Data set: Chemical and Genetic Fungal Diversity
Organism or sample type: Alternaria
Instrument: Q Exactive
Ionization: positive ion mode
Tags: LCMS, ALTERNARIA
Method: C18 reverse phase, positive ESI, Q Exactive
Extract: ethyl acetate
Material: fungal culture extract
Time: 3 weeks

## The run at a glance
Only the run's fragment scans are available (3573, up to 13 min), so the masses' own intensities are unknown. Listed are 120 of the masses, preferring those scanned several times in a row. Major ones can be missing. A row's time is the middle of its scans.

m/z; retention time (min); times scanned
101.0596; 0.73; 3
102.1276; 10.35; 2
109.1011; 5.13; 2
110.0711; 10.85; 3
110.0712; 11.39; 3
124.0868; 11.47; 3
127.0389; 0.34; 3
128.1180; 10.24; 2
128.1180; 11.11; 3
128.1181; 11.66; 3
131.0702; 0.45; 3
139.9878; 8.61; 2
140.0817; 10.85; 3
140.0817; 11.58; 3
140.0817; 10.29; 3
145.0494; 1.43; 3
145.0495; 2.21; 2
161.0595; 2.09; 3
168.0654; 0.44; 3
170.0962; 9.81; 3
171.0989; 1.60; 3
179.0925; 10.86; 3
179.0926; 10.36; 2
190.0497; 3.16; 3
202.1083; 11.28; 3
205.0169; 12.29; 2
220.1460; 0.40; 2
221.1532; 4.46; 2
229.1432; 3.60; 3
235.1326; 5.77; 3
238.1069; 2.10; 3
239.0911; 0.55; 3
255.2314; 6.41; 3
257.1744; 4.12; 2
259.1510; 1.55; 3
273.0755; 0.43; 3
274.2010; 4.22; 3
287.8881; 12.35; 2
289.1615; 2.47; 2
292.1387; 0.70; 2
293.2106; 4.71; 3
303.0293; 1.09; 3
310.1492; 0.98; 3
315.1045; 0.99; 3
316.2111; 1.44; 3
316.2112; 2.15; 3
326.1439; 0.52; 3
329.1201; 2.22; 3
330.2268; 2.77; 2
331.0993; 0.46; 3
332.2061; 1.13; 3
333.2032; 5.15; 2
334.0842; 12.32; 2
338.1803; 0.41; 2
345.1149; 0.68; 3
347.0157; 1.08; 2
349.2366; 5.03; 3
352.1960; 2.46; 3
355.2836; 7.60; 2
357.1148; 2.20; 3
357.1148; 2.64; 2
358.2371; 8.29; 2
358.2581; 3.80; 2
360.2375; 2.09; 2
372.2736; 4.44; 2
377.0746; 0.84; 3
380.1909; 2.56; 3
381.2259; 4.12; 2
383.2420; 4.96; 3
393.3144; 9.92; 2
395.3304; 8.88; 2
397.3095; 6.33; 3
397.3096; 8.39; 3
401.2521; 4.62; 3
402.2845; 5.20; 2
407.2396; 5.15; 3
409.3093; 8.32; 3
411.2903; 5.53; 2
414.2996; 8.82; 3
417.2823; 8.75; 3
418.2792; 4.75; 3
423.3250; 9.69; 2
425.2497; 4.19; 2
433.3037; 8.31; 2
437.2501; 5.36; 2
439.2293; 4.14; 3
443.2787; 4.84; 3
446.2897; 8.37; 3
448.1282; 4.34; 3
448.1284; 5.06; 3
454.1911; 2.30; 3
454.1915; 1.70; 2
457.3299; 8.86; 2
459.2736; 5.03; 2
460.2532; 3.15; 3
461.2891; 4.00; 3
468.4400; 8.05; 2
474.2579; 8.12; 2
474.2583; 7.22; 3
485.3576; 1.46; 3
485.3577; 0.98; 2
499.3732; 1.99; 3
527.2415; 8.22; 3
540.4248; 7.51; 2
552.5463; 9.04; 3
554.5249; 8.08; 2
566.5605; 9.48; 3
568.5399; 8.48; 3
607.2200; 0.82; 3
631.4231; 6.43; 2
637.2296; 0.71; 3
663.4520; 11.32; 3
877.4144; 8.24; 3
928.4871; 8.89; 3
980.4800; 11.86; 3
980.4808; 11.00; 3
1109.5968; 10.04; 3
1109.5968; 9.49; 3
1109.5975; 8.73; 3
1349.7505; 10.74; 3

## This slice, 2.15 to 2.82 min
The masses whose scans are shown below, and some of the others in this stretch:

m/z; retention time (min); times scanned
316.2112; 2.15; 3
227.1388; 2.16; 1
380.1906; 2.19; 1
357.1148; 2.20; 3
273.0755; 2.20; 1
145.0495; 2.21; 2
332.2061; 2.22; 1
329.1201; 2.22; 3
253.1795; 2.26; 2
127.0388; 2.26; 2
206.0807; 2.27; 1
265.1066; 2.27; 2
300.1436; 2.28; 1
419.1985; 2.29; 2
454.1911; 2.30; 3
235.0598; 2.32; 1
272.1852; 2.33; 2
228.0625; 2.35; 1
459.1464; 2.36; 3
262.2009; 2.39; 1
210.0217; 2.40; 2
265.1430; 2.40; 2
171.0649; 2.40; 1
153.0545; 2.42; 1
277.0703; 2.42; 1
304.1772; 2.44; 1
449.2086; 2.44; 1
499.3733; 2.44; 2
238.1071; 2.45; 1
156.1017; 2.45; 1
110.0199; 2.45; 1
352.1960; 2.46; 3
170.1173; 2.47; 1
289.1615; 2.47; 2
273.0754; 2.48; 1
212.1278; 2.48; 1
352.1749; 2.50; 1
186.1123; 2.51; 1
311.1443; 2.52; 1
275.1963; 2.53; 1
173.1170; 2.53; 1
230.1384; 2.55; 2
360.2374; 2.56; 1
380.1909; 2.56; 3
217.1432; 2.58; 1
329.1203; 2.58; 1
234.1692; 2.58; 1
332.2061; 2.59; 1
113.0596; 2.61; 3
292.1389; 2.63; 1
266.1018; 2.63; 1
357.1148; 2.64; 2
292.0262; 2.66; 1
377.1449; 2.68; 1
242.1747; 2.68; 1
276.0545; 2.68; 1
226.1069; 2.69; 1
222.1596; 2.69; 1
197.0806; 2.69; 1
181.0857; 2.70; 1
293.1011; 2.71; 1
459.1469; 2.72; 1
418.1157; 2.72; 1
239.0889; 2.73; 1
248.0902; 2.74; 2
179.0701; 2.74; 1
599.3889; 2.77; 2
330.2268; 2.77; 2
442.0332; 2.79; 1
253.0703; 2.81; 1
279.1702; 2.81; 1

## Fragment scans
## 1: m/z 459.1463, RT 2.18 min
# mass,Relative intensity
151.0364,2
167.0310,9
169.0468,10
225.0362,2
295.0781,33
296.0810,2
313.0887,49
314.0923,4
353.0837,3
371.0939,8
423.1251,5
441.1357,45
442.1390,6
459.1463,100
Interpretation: C18H28NaO12+; most likely C18H28O12 as [M+Na]+. No structure assigned.
Peak assignments: 167.0310 C6H8NaO4+; 169.0468 C6H10NaO4+; 295.0781 C12H16NaO7+; 313.0887 C12H18NaO8+; 353.0837 C14H18NaO9+; 371.0939 C14H20NaO10+; 441.1357 C18H26NaO11+; 459.1463 precursor

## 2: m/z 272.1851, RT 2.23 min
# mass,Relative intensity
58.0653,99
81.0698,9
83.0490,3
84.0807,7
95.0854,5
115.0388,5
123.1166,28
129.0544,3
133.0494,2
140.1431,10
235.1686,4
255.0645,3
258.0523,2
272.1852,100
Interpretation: C14H26NO4+; most likely C14H25NO4 as [M+H]+. No structure assigned.
Ranked candidates for C14H25NO4 [M+H]+: COC(=O)CCC(=O)OC1CC(C)(C)NC(C)(C)C1 25%; CC1(C)CC(OC(=O)CCCC(=O)O)CC(C)(C)N1 23%; CC(CC(=O)OC1CC(C)(C)NC(C)(C)C1)C(=O)O 4%; not listed 48%
Peak assignments: 58.0653 C3H8N+; 81.0698 C6H9+; 84.0807 C5H10N+; 95.0854 C7H11+; 115.0388 C5H7O3+; 123.1166 C9H15+; 140.1431 C9H18N+; 272.1852 precursor

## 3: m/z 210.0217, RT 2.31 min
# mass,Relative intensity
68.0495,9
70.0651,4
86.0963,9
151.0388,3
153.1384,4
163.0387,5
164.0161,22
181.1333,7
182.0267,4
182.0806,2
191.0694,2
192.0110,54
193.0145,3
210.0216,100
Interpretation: C9H8NO3S+; most likely C9H7NO3S as [M+H]+. No structure assigned.
Peak assignments: 151.0388 C8H7O3+; 163.0387 C9H7O3+; 164.0161 C8H6NOS+; 182.0267 C8H8NO2S+; 192.0110 C9H6NO2S+; 210.0216 precursor

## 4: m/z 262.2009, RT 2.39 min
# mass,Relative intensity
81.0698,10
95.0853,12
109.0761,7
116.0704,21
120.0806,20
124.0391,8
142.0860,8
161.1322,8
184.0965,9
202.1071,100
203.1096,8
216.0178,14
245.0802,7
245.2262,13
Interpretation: Ion formula probably C13H28NO4+.

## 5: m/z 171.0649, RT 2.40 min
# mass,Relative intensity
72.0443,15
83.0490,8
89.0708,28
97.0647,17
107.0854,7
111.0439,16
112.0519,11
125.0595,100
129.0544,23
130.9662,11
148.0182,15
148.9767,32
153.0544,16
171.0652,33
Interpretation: C8H11O4+; most likely C8H10O4 as [M+H]+. No structure assigned.
Ranked candidates for C8H10O4 [M+H]+: Penicillic acid, C=C(C)C(=O)C(=CC(=O)O)OC 15%; 5-hydroxy-4-methoxy-5-prop-1-en-2-ylfuran-2-one, C=C(C)C1(O)OC(=O)C=C1OC 6%; not listed 79%
Peak assignments: 83.0490 C5H7O+; 97.0647 C6H9O+; 111.0439 C6H7O2+; 125.0595 C7H9O2+; 129.0544 C6H9O3+; 153.0544 C8H9O3+; 171.0652 precursor

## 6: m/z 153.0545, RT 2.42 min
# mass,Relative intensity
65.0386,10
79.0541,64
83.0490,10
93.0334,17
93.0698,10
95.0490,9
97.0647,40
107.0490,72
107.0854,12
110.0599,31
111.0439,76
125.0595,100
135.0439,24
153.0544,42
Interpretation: Appears at about the same time as scan 5, and the two masses fit one molecule, C8H10O4, as [M+H]+ there and [M+H-H2O]+ here. That would make the ion C8H9O3+.
Peak assignments: 65.0386 C5H5+; 79.0541 C6H7+; 83.0490 C5H7O+; 93.0334 C6H5O+; 95.0490 C6H7O+; 97.0647 C6H9O+; 107.0490 C7H7O+; 111.0439 C6H7O2+; 125.0595 C7H9O2+; 135.0439 C8H7O2+; 153.0544 precursor

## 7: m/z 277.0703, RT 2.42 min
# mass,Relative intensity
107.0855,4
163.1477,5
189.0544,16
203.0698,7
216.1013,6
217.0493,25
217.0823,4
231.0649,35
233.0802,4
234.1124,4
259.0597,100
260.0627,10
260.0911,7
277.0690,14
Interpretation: C14H13O6+; most likely C14H12O6 as [M+H]+. No structure assigned.
Peak assignments: 189.0544 C11H9O3+; 203.0698 C12H11O3+; 217.0493 C12H9O4+; 231.0649 C13H11O4+; 233.0802 C13H13O4+; 259.0597 C14H11O5+; 277.0690 precursor

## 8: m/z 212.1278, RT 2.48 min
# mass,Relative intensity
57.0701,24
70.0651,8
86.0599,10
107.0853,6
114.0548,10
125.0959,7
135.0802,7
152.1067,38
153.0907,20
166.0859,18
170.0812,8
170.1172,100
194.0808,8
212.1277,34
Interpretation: The ion is C11H18NO3+.
Peak assignments: 57.0701 C4H9+; 70.0651 C4H8N+; 86.0599 C4H8NO+; 107.0853 C8H11+; 114.0548 C5H8NO2+; 125.0959 C8H13O+; 135.0802 C9H11O+; 152.1067 C9H14NO+; 153.0907 C9H13O2+; 166.0859 C9H12NO2+; 170.0812 C8H12NO3+; 170.1172 C9H16NO2+; 212.1277 precursor

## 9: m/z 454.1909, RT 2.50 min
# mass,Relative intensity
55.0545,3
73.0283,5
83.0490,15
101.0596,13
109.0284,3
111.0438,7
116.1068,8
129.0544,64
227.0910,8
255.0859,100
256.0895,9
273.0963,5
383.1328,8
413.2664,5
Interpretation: C18H32NO12+; most likely C18H28O12 as [M+NH4]+. No structure assigned. Much of the strong signal is not assigned to this ion.

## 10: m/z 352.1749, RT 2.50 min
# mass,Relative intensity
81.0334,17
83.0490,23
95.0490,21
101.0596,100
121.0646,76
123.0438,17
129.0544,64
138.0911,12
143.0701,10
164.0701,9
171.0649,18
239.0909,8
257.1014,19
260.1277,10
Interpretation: C18H26NO6+; most likely C18H25NO6 as [M+H]+. No structure assigned.
Peak assignments: 81.0334 C5H5O+; 83.0490 C5H7O+; 95.0490 C6H7O+; 101.0596 C5H9O2+; 121.0646 C8H9O+; 123.0438 C7H7O2+; 129.0544 C6H9O3+; 138.0911 C8H12NO+; 143.0701 C7H11O3+; 164.0701 C9H10NO2+; 171.0649 C8H11O4+; 239.0909 C12H15O5+; 257.1014 C12H17O6+; 260.1277 C15H18NO3+

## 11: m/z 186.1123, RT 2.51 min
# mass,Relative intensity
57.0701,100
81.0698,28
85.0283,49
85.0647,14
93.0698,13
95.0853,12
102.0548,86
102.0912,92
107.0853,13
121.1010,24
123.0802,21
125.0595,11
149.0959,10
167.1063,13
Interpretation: The ion is C9H16NO3+.
Peak assignments: 57.0701 C4H9+; 81.0698 C6H9+; 85.0283 C4H5O2+; 85.0647 C5H9O+; 93.0698 C7H9+; 95.0853 C7H11+; 102.0548 C4H8NO2+; 102.0912 C5H12NO+; 107.0853 C8H11+; 123.0802 C8H11O+; 125.0595 C7H9O2+

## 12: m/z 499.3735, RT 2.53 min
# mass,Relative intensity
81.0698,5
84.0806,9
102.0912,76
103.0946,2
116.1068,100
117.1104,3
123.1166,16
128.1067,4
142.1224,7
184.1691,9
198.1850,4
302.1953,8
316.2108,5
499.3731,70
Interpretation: C27H51N2O6+; most likely C27H50N2O6 as [M+H]+. No structure assigned.
Peak assignments: 81.0698 C6H9+; 84.0806 C5H10N+; 102.0912 C5H12NO+; 116.1068 C6H14NO+; 123.1166 C9H15+; 128.1067 C7H14NO+; 142.1224 C8H16NO+; 184.1691 C11H22NO+; 198.1850 C12H24NO+; 302.1953 C15H28NO5+; 316.2108 C16H30NO5+; 499.3731 precursor

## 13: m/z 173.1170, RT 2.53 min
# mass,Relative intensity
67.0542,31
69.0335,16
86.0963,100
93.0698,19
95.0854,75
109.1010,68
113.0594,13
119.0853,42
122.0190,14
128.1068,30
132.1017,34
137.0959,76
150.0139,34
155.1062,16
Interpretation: Precursor loses H2O to 155.1062, 2 H2O to 137.0959, 3 H2O to 119.0853, CH2O2 + H2O to 109.1010. Fragments with one fitting formula: 155.1062 C9H15O2+, 132.1017 C6H14NO2+, 128.1068 C7H14NO+, 113.0594 C6H9O2+, 109.1010 C8H13+, 95.0854 C7H11+, 69.0335 C4H5O+, 67.0542 C5H7+.

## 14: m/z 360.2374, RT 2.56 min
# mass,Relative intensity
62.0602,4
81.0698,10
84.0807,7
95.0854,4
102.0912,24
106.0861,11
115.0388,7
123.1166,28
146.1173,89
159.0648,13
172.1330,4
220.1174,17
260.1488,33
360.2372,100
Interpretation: C18H34NO6+; most likely C18H33NO6 as [M+H]+. No structure assigned.
Ranked candidates for C18H33NO6 [M+H]+: COC(=O)CCC(=O)OC1CC(C)(C)N(OCC(C)(C)O)C(C)(C)C1 4%; CC(C)(O)CON1C(C)(C)CC(OC(=O)CCCC(=O)O)CC1(C)C 3%; CC1(C)CC(O)CC(C)(C)N1CCOCCOC(=O)CCCC(=O)O (in silico) 3%; not listed 90%
Peak assignments: 62.0602 C2H8NO+; 81.0698 C6H9+; 84.0807 C5H10N+; 95.0854 C7H11+; 102.0912 C5H12NO+; 106.0861 C4H12NO2+; 115.0388 C5H7O3+; 123.1166 C9H15+; 146.1173 C7H16NO2+; 159.0648 C7H11O4+; 172.1330 C9H18NO2+; 220.1174 C9H18NO5+; 260.1488 C12H22NO5+; 360.2372 precursor

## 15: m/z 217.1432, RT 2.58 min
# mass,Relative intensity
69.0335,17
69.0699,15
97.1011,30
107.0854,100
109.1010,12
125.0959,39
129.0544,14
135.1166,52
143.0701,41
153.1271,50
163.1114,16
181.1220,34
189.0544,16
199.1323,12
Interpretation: C11H21O4+; most likely C11H20O4 as [M+H]+. No structure assigned.
Ranked candidates for C11H20O4 [M+H]+: 4-hydroxy-6-[(2R)-2-hydroxybutyl]-3,5-dimethyloxan-2-one, CCC(O)CC1OC(=O)C(C)C(O)C1C 13%; CCC(O)CC1CCC(C(C)C(=O)O)O1 7%; CC(O)C(C)C1CCC(C(C)C(=O)O)O1 (in silico) 5%; CC(O)C(C)C1OC(=O)C(C)C(O)C1C (in silico) 4%; 4-hydroxy-7-[(2R)-2-hydroxybutyl]-3-methyloxepan-2-one, CCC(O)CC1CCC(O)C(C)C(=O)O1 4%; not listed 67%
Peak assignments: 69.0335 C4H5O+; 69.0699 C5H9+; 97.1011 C7H13+; 107.0854 C8H11+; 109.1010 C8H13+; 125.0959 C8H13O+; 129.0544 C6H9O3+; 135.1166 C10H15+; 143.0701 C7H11O3+; 153.1271 C10H17O+; 163.1114 C11H15O+; 181.1220 C11H17O2+; 199.1323 C11H19O3+

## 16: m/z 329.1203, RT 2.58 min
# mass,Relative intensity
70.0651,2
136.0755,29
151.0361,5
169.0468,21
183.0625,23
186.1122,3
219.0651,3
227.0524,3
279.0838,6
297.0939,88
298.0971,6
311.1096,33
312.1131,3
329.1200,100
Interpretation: C13H22NaO8+; most likely C13H22O8 as [M+Na]+. No structure assigned.
Peak assignments: 151.0361 C6H8NaO3+; 169.0468 C6H10NaO4+; 183.0625 C7H12NaO4+; 297.0939 C12H18NaO7+; 311.1096 C13H20NaO7+; 329.1200 precursor

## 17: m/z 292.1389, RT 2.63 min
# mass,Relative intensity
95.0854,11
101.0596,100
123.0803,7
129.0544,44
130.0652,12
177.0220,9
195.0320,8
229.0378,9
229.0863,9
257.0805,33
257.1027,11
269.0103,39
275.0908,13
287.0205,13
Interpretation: C12H22NO7+; most likely C12H18O7 as [M+NH4]+. No structure assigned.
Peak assignments: 95.0854 C7H11+; 101.0596 C5H9O2+; 123.0803 C8H11O+; 129.0544 C6H9O3+

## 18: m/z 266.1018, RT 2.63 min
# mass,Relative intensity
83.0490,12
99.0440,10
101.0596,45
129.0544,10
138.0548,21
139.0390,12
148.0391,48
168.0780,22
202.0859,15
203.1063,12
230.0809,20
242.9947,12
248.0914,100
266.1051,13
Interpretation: C13H16NO5+; most likely C13H15NO5 as [M+H]+. No structure assigned.
Peak assignments: 83.0490 C5H7O+; 99.0440 C5H7O2+; 101.0596 C5H9O2+; 129.0544 C6H9O3+; 138.0548 C7H8NO2+; 139.0390 C7H7O3+; 148.0391 C8H6NO2+; 168.0780 C9H12O3+•; 202.0859 C12H12NO2+; 230.0809 C13H12NO3+; 248.0914 C13H14NO4+

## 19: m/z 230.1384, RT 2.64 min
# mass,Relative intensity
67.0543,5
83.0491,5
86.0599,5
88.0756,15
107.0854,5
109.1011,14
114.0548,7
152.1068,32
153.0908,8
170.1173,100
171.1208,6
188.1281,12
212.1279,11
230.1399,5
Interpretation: The ion is C11H20NO4+.
Peak assignments: 67.0543 C5H7+; 83.0491 C5H7O+; 86.0599 C4H8NO+; 88.0756 C4H10NO+; 107.0854 C8H11+; 109.1011 C8H13+; 114.0548 C5H8NO2+; 152.1068 C9H14NO+; 153.0908 C9H13O2+; 170.1173 C9H16NO2+; 188.1281 C9H18NO3+; 212.1279 C11H18NO3+; 230.1399 precursor

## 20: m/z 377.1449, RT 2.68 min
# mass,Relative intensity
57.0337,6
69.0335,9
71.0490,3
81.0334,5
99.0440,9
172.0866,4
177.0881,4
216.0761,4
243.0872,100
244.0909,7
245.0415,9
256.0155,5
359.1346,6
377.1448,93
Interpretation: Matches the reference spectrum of Riboflavin. Formula C17H20N4O6, ion [M+H]+, structure c1(C)cc2c(cc1C)nc1c(O)nc(=O)nc-1n2CC(O)C(O)C(O)CO. Regioisomers cannot be ruled out by MS2.
Peak assignments: 57.0337 C3H5O+; 69.0335 C4H5O+; 71.0490 C4H7O+; 81.0334 C5H5O+; 99.0440 C5H7O2+; 172.0866 C10H10N3+; 216.0761 C11H10N3O2+; 243.0872 C12H11N4O2+; 359.1346 C17H19N4O5+; 377.1448 precursor

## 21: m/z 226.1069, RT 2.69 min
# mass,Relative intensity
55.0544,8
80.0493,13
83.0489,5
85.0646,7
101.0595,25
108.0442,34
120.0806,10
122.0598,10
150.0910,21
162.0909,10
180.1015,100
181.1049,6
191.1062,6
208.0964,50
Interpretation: C11H16NO4+; most likely C11H15NO4 as [M+H]+. No structure assigned.
Ranked candidates for C11H15NO4 [M+H]+: 5-[2-formyl-5-(hydroxymethyl)pyrrol-1-yl]pentanoic acid, O=Cc1ccc(CO)n1CCCCC(=O)O (in silico) 11%; not listed 89%
Peak assignments: 55.0544 C4H7+; 80.0493 C5H6N+; 83.0489 C5H7O+; 85.0646 C5H9O+; 101.0595 C5H9O2+; 108.0442 C6H6NO+; 120.0806 C8H10N+; 122.0598 C7H8NO+; 150.0910 C9H12NO+; 162.0909 C10H12NO+; 180.1015 C10H14NO2+; 208.0964 C11H14NO3+

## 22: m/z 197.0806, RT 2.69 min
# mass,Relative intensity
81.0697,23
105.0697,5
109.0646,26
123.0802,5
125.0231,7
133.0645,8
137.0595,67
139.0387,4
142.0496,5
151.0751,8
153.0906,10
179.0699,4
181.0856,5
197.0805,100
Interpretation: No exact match. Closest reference: Terrein, CCCC1CC(=O)C(=O)C1=O ([M+H]+ 155.0703), shifted by +42.0106 (+C2H2O). 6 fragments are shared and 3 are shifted. Formula C10H12O4, [M+H]+. The link is tentative.
Peak assignments: 81.0697 C6H9+; 109.0646 C7H9O+; 123.0802 C8H11O+; 133.0645 C9H9O+; 137.0595 C8H9O2+; 151.0751 C9H11O2+; 179.0699 C10H11O3+; 197.0805 precursor

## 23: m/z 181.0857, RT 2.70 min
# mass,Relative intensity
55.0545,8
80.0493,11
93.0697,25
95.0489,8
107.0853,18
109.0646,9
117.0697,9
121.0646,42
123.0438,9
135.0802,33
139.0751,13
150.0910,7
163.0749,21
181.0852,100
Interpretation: The ion is C10H13O3+.
Peak assignments: 55.0545 C4H7+; 93.0697 C7H9+; 95.0489 C6H7O+; 107.0853 C8H11+; 109.0646 C7H9O+; 117.0697 C9H9+; 121.0646 C8H9O+; 123.0438 C7H7O2+; 135.0802 C9H11O+; 139.0751 C8H11O2+; 163.0749 C10H11O2+; 181.0852 precursor

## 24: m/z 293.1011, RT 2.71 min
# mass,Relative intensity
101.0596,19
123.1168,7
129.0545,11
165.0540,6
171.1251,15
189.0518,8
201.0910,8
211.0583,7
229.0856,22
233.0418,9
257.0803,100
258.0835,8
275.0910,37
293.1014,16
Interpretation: Formula C15H16O6, ion [M+H]+. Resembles Altenuene (COc1cc(O)c2c(c1)C1=CC(O)C(O)CC1(C)OC2=O) but not peak for peak; possibly an isomer.
Peak assignments: 201.0910 C13H13O2+; 229.0856 C14H13O3+; 257.0803 C15H13O4+; 275.0910 C15H15O5+; 293.1014 precursor

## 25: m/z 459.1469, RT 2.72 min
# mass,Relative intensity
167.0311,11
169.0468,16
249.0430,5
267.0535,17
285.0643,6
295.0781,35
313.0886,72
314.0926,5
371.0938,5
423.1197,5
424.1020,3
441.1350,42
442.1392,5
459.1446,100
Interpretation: C18H28NaO12+; most likely C18H28O12 as [M+Na]+. No structure assigned.
Peak assignments: 167.0311 C6H8NaO4+; 169.0468 C6H10NaO4+; 295.0781 C12H16NaO7+; 313.0886 C12H18NaO8+; 371.0938 C14H20NaO10+; 441.1350 C18H26NaO11+; 459.1446 precursor

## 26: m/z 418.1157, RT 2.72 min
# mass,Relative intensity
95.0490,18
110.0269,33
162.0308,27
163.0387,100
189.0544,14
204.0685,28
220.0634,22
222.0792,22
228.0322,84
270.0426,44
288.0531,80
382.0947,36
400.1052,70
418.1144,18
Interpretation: Formula only (level 4): C17H23NO9S, [M+H]+.
Peak assignments: 95.0490 C6H7O+; 110.0269 C2H8NO2S+; 162.0308 C9H6O3+•; 163.0387 C9H7O3+; 189.0544 C11H9O3+; 204.0685 C8H14NO3S+; 220.0634 C8H14NO4S+; 222.0792 C8H16NO4S+; 228.0322 C9H10NO4S+; 270.0426 C11H12NO5S+; 288.0531 C11H14NO6S+; 382.0947 C17H20NO7S+; 400.1052 C17H22NO8S+; 418.1144 precursor

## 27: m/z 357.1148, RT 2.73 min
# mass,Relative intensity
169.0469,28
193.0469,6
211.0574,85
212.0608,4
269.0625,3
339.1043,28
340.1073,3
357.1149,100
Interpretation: C14H22NaO9+; most likely C14H22O9 as [M+Na]+. No structure assigned.
Peak assignments: 169.0469 C6H10NaO4+; 193.0469 C8H10NaO4+; 211.0574 C8H12NaO5+; 339.1043 C14H20NaO8+; 357.1149 precursor

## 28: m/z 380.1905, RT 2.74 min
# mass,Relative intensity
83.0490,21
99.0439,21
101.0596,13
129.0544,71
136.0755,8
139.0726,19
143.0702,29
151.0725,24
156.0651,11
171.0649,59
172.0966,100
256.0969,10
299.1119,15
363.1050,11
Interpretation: Ion formula probably C16H30NO9+.
Peak assignments: 83.0490 C5H7O+; 99.0439 C5H7O2+; 101.0596 C5H9O2+; 129.0544 C6H9O3+; 143.0702 C7H11O3+; 156.0651 C7H10NO3+; 171.0649 C8H11O4+; 172.0966 C8H14NO3+; 299.1119 C14H19O7+

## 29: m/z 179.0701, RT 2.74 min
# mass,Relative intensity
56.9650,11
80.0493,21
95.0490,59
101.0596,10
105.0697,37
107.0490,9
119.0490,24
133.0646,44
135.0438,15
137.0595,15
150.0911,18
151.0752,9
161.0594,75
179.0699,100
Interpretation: C10H11O3+; most likely C10H10O3 as [M+H]+. No structure assigned.
Peak assignments: 95.0490 C6H7O+; 105.0697 C8H9+; 107.0490 C7H7O+; 119.0490 C8H7O+; 133.0646 C9H9O+; 135.0438 C8H7O2+; 137.0595 C8H9O2+; 151.0752 C9H11O2+; 161.0594 C10H9O2+; 179.0699 precursor

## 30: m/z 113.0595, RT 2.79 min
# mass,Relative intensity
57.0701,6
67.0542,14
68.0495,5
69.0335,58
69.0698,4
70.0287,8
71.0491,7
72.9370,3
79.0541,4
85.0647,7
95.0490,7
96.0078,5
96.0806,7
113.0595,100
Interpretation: The ion is C6H9O2+.
Ranked candidates for C6H10O3 [M+H-H2O]+: (Hydroxyethyl)methacrylate, C=C(C)C(=O)OCCO 14%; not listed 86%
Peak assignments: 57.0701 C4H9+; 67.0542 C5H7+; 69.0335 C4H5O+; 69.0698 C5H9+; 71.0491 C4H7O+; 85.0647 C5H9O+; 95.0490 C6H7O+; 113.0595 precursor

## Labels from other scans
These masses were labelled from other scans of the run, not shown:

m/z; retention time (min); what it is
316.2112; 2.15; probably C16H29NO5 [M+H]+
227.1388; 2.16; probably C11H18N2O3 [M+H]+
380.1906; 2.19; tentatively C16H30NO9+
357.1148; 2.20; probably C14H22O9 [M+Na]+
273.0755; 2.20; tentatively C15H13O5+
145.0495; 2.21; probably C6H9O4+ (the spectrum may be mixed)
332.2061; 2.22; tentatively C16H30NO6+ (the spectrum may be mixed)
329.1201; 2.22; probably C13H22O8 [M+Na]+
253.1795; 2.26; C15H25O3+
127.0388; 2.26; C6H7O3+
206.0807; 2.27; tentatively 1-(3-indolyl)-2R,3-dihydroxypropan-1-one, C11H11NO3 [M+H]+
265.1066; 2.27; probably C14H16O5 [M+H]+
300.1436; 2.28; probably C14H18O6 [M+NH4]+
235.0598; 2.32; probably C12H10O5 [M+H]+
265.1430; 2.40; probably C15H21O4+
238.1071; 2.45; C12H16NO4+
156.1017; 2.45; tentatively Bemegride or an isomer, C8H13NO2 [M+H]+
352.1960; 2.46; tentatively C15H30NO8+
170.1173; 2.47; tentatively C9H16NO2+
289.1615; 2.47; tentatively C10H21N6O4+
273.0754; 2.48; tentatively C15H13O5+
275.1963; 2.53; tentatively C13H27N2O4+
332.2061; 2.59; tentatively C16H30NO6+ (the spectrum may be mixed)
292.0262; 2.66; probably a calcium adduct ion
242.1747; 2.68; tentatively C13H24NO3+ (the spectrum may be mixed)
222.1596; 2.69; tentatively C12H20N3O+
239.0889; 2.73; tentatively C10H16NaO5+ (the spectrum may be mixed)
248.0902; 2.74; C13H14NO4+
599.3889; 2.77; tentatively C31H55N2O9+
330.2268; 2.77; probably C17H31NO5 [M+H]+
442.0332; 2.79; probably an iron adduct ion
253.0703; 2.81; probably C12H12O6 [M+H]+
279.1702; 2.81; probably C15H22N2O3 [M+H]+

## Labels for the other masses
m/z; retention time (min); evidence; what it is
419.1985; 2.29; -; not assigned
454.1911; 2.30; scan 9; probably C18H28O12 [M+NH4]+ (the spectrum may be mixed)
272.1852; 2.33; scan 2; probably C14H25NO4 [M+H]+
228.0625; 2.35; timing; probably [M+Na]+ of the molecule that gives 206.0807 (tentatively 1-(3-indolyl)-2R,3-dihydroxypropan-1-one)
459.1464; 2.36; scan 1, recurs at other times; probably C18H28O12 [M+Na]+ (perhaps background, or a peak's tail)
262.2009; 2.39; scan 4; tentatively C13H28NO4+
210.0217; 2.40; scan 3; probably C9H7NO3S [M+H]+
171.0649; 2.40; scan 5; probably C8H10O4 [M+H]+
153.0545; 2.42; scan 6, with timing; probably [M+H-H2O]+ of the molecule that gives 171.0649 (C8H10O4)
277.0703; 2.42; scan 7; probably C14H12O6 [M+H]+
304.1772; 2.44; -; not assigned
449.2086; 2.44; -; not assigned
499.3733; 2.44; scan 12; probably C27H50N2O6 [M+H]+
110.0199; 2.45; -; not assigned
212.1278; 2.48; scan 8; C11H18NO3+
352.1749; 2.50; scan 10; probably C18H25NO6 [M+H]+
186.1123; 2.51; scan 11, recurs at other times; C9H16NO3+ (perhaps background, or a peak's tail)
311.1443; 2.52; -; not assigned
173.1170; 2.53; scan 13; not assigned
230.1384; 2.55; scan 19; C11H20NO4+
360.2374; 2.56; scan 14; probably C18H33NO6 [M+H]+
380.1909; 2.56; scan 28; tentatively C16H30NO9+
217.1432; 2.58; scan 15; probably C11H20O4 [M+H]+
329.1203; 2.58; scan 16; probably C13H22O8 [M+Na]+
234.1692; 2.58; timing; probably [M+NH4]+ of the molecule that gives 217.1432 (C11H20O4)
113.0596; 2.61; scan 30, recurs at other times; C6H9O2+ (perhaps background, or a peak's tail)
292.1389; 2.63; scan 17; probably C12H18O7 [M+NH4]+
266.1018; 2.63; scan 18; probably C13H15NO5 [M+H]+
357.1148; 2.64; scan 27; probably C14H22O9 [M+Na]+
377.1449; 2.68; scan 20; putatively Riboflavin, C17H20N4O6 [M+H]+
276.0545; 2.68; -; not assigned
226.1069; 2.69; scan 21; probably C11H15NO4 [M+H]+
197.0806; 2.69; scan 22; probably C10H12O4 [M+H]+
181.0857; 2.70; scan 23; C10H13O3+
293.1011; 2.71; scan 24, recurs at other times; tentatively Altenuene or an isomer, C15H16O6 [M+H]+ (perhaps background, or a peak's tail)
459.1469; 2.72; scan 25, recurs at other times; probably C18H28O12 [M+Na]+ (perhaps background, or a peak's tail)
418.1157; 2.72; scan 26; probably C17H23NO9S [M+H]+
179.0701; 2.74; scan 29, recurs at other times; probably C10H10O3 [M+H]+ (perhaps background, or a peak's tail)

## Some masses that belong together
- At 2.27 min, 2 masses probably come from one molecule, tentatively 1-(3-indolyl)-2R,3-dihydroxypropan-1-one (C11H11NO3): 206.0807 [M+H]+ and 228.0625 [M+Na]+.
- At 2.40 min, 2 masses probably come from one molecule, C8H10O4: 171.0649 [M+H]+ and 153.0545 [M+H-H2O]+.
- At 2.58 min, 2 masses probably come from one molecule, C11H20O4: 217.1432 [M+H]+ and 234.1692 [M+NH4]+.